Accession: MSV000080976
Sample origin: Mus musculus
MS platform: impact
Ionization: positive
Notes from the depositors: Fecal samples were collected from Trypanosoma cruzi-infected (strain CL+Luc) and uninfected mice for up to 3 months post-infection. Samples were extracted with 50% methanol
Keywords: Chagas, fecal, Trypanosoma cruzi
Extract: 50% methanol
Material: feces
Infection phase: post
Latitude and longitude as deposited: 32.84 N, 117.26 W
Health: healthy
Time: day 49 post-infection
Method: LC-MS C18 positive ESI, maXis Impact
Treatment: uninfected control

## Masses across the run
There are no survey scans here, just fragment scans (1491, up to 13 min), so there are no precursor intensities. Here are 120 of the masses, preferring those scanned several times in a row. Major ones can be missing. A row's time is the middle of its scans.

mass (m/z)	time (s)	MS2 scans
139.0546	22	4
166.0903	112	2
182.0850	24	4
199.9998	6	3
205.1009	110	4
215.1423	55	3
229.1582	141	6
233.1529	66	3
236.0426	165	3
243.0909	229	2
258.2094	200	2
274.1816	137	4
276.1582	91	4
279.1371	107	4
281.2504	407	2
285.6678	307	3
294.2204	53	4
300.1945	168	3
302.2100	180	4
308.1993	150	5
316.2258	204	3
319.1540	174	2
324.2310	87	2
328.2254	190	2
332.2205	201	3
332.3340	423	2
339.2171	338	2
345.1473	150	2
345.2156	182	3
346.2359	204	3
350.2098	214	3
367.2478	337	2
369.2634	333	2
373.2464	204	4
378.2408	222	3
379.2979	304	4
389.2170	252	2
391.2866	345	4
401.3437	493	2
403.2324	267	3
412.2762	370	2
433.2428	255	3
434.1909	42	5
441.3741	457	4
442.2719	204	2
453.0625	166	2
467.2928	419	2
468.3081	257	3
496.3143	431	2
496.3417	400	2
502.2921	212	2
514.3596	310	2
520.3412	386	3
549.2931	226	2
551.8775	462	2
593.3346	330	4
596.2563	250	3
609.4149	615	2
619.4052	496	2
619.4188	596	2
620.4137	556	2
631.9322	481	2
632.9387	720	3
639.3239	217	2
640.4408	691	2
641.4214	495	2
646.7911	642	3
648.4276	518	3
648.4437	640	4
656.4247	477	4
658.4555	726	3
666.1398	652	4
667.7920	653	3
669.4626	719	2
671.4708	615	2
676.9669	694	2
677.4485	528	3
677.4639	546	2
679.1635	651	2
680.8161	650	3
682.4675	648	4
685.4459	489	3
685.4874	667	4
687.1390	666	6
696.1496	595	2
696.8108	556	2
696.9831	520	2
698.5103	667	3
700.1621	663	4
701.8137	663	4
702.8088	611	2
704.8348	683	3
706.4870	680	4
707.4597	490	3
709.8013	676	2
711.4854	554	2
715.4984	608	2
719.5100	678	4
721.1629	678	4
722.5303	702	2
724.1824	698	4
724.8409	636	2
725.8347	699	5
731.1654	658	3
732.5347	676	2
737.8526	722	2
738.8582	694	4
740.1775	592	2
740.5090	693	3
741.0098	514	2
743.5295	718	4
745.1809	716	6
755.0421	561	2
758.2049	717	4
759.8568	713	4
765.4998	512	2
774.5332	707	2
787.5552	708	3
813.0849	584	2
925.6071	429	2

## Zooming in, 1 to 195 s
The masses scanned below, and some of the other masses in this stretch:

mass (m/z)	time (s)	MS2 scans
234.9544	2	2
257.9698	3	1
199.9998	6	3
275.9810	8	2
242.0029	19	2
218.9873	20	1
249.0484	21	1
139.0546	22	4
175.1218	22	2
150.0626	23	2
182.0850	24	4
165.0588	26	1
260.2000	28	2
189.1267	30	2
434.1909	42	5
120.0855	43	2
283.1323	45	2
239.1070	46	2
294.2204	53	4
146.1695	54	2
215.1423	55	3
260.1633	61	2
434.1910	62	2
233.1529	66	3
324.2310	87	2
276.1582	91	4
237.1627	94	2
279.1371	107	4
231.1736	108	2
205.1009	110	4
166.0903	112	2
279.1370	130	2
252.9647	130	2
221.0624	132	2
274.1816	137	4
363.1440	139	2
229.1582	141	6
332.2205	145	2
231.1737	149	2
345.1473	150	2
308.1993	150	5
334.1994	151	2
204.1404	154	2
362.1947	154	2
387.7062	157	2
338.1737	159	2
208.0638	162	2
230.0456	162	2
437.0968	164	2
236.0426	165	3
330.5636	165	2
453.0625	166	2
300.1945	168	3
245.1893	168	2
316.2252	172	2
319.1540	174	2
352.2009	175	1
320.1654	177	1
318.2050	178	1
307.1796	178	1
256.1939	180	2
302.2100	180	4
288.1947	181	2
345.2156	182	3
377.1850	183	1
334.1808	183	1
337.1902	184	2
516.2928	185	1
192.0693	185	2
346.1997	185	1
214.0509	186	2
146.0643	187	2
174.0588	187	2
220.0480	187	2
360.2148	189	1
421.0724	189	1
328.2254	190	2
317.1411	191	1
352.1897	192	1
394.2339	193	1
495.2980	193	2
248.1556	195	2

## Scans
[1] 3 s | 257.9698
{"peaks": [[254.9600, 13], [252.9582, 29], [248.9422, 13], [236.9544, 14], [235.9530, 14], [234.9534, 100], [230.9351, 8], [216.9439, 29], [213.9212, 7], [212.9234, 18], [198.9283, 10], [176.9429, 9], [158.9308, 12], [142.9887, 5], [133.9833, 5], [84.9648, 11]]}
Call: Likely inorganic or metal-containing ion. (p = 0.80)

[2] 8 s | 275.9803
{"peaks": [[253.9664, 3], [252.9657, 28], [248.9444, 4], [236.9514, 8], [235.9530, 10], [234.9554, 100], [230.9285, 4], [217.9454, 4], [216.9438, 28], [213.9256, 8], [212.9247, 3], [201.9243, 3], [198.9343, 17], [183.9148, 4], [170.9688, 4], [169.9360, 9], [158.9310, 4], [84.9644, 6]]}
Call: Likely inorganic or metal-containing ion. (p = 0.80)

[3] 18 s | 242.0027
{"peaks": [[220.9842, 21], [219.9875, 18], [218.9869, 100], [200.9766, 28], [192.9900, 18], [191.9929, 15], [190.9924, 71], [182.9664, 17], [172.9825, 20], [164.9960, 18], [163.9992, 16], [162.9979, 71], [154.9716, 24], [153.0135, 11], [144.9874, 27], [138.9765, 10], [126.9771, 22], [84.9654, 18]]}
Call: Likely inorganic or metal-containing ion. (p = 0.80)

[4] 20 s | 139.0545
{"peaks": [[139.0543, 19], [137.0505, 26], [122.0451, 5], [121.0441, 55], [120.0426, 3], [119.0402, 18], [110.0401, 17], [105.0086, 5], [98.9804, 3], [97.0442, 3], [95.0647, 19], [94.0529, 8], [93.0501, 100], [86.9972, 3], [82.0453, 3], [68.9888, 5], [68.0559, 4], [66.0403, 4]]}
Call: Losses from the precursor: H2O to 121.0441, CO2 to 95.0647.

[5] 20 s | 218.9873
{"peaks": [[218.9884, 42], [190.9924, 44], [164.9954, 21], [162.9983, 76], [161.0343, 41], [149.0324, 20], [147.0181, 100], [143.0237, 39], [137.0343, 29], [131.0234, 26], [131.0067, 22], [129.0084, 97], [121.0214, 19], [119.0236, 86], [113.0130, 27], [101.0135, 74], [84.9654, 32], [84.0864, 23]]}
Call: Losses from the precursor: CO to 190.9924.

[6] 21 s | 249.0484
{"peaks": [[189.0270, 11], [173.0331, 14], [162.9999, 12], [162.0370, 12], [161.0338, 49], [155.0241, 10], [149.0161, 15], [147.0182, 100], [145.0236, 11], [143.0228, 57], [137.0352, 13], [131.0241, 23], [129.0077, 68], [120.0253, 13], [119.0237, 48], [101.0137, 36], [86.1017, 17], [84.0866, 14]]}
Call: Likely calcium adduct ion: CaC11H14N2Cl+. (p = 0.58)

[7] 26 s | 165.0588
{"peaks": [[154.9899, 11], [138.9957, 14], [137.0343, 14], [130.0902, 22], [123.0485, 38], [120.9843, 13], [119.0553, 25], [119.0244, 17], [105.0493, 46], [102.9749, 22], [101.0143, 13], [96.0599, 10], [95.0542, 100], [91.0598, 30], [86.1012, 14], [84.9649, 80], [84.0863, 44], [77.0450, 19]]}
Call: Likely inorganic or metal-containing ion. This scan alone may not settle the call. (p = 0.69)

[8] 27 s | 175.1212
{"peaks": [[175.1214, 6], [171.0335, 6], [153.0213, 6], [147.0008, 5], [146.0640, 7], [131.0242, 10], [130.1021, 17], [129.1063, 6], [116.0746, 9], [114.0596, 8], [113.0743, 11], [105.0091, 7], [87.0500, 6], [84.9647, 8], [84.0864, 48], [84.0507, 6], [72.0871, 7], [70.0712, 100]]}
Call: Best ion formula, uncertain: C6H15N4O2+. The call may need more than this one scan. Some main peaks are unassigned, so the spectrum may be mixed.

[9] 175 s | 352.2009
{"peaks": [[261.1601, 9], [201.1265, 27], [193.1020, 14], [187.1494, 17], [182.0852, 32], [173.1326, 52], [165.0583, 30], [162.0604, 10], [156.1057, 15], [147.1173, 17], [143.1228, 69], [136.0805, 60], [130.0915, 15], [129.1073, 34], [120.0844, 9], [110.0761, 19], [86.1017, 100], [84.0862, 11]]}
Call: No annotation.

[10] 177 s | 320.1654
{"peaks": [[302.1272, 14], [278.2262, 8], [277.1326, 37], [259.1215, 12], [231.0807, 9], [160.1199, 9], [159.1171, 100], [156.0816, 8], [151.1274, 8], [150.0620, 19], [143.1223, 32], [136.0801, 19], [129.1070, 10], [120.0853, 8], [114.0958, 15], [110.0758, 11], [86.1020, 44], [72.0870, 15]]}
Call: Composition C13H26N3O4S+; not identified further. This scan alone may not settle the call.

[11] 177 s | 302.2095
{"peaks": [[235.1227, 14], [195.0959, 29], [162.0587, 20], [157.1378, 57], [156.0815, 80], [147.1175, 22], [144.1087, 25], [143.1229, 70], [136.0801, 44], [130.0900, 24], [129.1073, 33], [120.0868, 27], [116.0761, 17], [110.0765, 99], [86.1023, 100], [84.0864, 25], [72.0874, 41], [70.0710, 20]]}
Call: Best ion formula, uncertain: C14H28N3O4+. Some main peaks are unassigned, so the spectrum may be mixed.

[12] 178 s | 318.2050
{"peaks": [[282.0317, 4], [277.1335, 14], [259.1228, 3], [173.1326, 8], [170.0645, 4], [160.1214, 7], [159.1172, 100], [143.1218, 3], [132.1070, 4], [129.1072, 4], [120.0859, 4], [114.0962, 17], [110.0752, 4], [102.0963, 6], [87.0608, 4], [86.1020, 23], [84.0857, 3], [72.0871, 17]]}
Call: C14H28N3O5+; most likely C14H27N3O5 as [M+H]+. No structure assigned. This scan alone may not settle the call. (p = 0.84).
Annotated peaks:
173.1326: C13H17+
159.1172: C12H15+
Ranked candidates for C14H27N3O5 [M+H]+:
Ser-Val-Leu, CC(C)CC(NC(=O)C(NC(=O)C(N)CO)C(C)C)C(=O)O (0.11)
Ser-Val-Ile, CCC(C)C(NC(=O)C(NC(=O)C(N)CO)C(C)C)C(=O)O (0.06)
other (0.83)

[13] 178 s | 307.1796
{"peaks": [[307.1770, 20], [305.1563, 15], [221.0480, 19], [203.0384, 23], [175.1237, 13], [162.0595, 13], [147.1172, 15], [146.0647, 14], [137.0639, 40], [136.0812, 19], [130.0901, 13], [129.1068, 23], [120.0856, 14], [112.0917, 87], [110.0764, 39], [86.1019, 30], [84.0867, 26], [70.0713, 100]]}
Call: No annotation.

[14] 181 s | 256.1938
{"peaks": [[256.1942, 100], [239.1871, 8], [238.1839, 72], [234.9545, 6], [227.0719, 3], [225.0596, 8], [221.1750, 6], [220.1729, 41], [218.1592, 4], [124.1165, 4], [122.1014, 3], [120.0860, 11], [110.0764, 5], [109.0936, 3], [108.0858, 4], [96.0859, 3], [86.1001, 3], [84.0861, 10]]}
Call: Best ion formula, uncertain: C14H26NO3+. This scan alone may not settle the call.

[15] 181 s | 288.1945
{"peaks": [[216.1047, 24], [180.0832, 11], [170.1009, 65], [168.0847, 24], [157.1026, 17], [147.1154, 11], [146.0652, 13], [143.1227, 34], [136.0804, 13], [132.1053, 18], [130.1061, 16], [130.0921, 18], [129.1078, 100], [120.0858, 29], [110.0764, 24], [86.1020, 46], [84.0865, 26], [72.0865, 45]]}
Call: C13H26N3O4+; most likely C13H25N3O4 as [M+H]+. No structure assigned. Some main peaks are unassigned, so the spectrum may be mixed.

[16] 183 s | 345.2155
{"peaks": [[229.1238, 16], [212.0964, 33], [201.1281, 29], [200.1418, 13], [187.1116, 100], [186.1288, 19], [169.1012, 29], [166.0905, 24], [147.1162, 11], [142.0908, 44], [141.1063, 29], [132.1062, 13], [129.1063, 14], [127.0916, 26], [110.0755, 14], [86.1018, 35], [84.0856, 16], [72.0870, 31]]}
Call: C15H29N4O5+; most likely C15H28N4O5 as [M+H]+. No structure assigned. Some main peaks are unassigned, so the spectrum may be mixed.

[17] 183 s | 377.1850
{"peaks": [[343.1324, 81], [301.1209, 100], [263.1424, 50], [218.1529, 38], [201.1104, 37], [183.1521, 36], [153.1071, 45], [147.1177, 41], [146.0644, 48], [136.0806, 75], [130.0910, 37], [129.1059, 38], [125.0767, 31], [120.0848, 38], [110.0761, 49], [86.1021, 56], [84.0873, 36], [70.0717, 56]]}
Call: Best ion formula, uncertain: C18H25N4O5+. This scan alone may not settle the call. Some main peaks are unassigned, so the spectrum may be mixed.

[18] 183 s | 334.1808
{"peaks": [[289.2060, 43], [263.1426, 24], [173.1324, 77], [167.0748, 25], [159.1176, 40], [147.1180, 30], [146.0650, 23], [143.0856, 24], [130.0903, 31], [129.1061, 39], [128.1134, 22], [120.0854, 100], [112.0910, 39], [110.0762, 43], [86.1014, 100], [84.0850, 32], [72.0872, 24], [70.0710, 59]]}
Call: Unknown.

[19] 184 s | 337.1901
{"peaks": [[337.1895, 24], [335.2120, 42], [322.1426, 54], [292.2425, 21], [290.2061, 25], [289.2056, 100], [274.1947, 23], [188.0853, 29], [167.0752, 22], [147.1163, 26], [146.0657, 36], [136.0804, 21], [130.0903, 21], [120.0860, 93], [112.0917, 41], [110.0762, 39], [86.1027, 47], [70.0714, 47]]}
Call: Likely calcium adduct ion: CaC18H33OS+. (p = 0.52)

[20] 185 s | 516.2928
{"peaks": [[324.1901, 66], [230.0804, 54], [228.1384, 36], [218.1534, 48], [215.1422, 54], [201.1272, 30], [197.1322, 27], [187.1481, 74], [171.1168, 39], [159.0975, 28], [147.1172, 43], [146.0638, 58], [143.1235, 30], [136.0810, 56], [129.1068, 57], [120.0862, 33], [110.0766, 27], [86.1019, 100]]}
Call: Unassigned.

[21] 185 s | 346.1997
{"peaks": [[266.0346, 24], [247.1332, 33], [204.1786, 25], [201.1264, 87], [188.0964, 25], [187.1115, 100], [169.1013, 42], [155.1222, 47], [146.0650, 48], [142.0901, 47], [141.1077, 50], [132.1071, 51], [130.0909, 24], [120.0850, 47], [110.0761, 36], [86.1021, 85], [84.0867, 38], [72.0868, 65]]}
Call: Best ion formula, uncertain: C15H28N3O6+. This scan alone may not settle the call. Some main peaks are unassigned, so the spectrum may be mixed.

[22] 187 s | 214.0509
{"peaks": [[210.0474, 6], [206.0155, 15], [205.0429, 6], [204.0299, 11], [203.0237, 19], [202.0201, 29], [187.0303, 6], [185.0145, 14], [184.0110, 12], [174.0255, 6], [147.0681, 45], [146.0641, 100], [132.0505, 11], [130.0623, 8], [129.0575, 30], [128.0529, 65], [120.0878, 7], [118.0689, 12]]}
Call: Composition C7H13NNaO3S+; not identified further. This ion alone may not settle the call.

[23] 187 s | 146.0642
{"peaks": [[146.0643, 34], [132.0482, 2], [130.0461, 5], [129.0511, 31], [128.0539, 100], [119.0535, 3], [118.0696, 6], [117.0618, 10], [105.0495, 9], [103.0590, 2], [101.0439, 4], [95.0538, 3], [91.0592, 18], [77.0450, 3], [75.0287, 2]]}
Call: C6H12NOS+; most likely C6H11NOS as [M+H]+. No structure assigned. This scan alone may not settle the call. (p = 0.82).
Annotated peaks:
146.0643: C6H12NOS+ precursor
128.0539: C6H10NS+
118.0696: C5H12NS+
91.0592: C4H11S+

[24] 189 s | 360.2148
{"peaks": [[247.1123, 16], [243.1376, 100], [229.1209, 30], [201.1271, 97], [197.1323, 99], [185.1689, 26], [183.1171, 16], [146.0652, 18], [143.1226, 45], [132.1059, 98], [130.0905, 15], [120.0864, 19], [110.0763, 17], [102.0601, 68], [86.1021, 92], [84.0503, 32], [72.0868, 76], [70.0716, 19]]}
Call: C16H30N3O6+; most likely C16H29N3O6 as [M+H]+. No structure assigned. Some main peaks are unassigned, so the spectrum may be mixed.

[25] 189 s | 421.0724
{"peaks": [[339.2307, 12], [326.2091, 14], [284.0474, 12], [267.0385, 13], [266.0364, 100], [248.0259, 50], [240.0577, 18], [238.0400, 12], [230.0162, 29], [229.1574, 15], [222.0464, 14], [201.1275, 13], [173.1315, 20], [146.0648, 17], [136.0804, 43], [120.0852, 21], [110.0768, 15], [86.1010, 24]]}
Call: Tentative formulas, best first: C18H17N2O8S+, score 0.13.

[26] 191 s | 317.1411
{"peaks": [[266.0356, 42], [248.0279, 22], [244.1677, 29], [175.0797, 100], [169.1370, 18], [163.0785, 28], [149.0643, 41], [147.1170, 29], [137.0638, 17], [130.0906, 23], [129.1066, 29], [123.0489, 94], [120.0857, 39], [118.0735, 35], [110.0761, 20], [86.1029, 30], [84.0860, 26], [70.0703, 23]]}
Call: Best ion formula, uncertain: C18H21O5+. This scan alone may not settle the call. Some main peaks are unassigned, so the spectrum may be mixed.

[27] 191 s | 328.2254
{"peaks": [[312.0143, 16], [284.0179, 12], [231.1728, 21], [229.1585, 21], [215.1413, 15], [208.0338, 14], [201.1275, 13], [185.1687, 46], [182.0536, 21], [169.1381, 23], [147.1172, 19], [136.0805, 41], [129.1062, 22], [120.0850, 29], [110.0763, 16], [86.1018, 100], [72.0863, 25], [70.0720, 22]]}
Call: Best ion formula, uncertain: C16H30N3O4+. This scan alone may not settle the call. Some main peaks are unassigned, so the spectrum may be mixed.

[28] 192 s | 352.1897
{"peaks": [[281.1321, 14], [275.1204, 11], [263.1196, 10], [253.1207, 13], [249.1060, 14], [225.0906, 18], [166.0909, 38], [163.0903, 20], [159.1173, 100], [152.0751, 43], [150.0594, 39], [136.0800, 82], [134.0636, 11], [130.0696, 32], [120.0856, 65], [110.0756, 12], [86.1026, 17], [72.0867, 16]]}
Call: Composition C17H26N3O5+; not identified further. This scan alone may not settle the call. Some main peaks are unassigned, so the spectrum may be mixed.

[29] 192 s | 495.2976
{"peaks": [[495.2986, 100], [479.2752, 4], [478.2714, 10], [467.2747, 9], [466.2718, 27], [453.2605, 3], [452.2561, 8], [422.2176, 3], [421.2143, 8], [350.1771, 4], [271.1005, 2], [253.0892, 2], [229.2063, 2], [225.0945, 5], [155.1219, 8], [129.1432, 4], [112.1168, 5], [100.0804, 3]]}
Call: C28H39N4O4+; most likely C28H38N4O4 as [M+H]+. No structure assigned. (p = 0.77).
Annotated peaks:
495.2986: C28H39N4O4+ precursor
478.2714: C28H36N3O4+
466.2718: C27H36N3O4+
452.2561: C26H34N3O4+
421.2143: C25H29N2O4+
350.1771: C22H24NO3+
271.1005: C17H11N4+
253.0892: C16H13O3+
Ranked candidates for C28H38N4O4 [M+H]+:
O=C1CC2NCCCNCCCCN(CCCN1)C(=O)CCc1ccc(O)c(c1)Oc1ccc2cc1 (in silico) (0.17)
other (0.83)

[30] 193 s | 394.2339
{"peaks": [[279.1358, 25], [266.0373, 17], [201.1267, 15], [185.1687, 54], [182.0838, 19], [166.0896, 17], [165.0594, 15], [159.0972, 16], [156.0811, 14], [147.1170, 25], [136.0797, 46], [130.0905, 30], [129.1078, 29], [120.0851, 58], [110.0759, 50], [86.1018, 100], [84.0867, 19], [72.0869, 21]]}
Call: Best ion formula, uncertain: C20H32N3O5+. This scan alone may not settle the call. Some main peaks are unassigned, so the spectrum may be mixed.

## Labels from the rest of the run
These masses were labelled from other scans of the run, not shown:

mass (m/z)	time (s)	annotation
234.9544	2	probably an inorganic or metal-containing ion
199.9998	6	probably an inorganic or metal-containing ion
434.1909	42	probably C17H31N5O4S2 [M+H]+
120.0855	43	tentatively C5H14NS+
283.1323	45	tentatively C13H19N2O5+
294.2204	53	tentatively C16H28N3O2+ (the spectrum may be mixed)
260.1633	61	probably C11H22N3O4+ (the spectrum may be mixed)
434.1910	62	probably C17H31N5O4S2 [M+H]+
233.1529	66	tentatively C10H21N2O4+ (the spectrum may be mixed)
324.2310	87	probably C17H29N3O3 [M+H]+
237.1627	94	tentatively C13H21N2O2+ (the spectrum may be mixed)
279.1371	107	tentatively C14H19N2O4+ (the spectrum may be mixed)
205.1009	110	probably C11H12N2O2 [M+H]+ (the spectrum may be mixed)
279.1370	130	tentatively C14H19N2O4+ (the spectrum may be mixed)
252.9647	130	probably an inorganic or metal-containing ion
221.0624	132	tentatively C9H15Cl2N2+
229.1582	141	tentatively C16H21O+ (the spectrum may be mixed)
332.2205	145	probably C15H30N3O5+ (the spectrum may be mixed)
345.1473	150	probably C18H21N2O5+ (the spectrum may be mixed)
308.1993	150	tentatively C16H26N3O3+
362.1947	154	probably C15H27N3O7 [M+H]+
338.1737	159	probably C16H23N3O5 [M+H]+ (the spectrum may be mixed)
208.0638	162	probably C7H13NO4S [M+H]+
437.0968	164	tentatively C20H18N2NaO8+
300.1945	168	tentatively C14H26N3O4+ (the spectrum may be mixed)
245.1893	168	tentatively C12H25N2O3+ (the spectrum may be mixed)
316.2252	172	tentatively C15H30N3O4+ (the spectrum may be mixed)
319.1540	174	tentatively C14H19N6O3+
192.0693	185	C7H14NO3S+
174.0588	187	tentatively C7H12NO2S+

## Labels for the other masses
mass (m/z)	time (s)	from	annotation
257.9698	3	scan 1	probably an inorganic or metal-containing ion
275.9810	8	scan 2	probably an inorganic or metal-containing ion
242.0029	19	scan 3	probably an inorganic or metal-containing ion
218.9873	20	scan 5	not assigned
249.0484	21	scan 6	probably a calcium adduct ion
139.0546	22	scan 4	not assigned
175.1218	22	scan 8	tentatively C6H15N4O2+ (the spectrum may be mixed)
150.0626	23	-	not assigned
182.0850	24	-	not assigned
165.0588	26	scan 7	probably an inorganic or metal-containing ion
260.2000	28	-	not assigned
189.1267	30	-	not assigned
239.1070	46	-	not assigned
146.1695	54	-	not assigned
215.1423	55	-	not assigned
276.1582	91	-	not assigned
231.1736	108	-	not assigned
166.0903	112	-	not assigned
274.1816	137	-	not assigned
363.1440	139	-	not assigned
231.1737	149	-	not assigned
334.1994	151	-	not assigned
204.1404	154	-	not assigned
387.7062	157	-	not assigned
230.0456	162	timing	probably [M+Na]+ of the molecule that gives 208.0638 (C7H13NO4S)
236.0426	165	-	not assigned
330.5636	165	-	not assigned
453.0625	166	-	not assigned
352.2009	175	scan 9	not assigned
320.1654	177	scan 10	probably C13H26N3O4S+
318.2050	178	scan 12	probably C14H27N3O5 [M+H]+
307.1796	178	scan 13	not assigned
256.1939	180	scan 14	tentatively C14H26NO3+
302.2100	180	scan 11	tentatively C14H28N3O4+ (the spectrum may be mixed)
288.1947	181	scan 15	probably C13H25N3O4 [M+H]+ (the spectrum may be mixed)
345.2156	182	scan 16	probably C15H28N4O5 [M+H]+ (the spectrum may be mixed)
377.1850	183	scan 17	tentatively C18H25N4O5+ (the spectrum may be mixed)
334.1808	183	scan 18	not assigned
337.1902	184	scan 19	probably a calcium adduct ion
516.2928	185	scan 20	not assigned
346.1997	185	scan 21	tentatively C15H28N3O6+ (the spectrum may be mixed)
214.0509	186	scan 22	probably C7H13NNaO3S+
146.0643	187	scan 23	probably C6H11NOS [M+H]+
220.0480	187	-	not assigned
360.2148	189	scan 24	probably C16H29N3O6 [M+H]+ (the spectrum may be mixed)
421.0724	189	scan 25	not assigned
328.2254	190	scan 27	tentatively C16H30N3O4+ (the spectrum may be mixed)
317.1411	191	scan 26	tentatively C18H21O5+ (the spectrum may be mixed)
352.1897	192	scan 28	probably C17H26N3O5+ (the spectrum may be mixed)
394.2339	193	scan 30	tentatively C20H32N3O5+ (the spectrum may be mixed)
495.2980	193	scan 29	probably C28H38N4O4 [M+H]+
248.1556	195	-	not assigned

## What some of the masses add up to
- At 162 s, 2 masses probably come from one molecule, C7H13NO4S: 208.0638 [M+H]+ and 230.0456 [M+Na]+.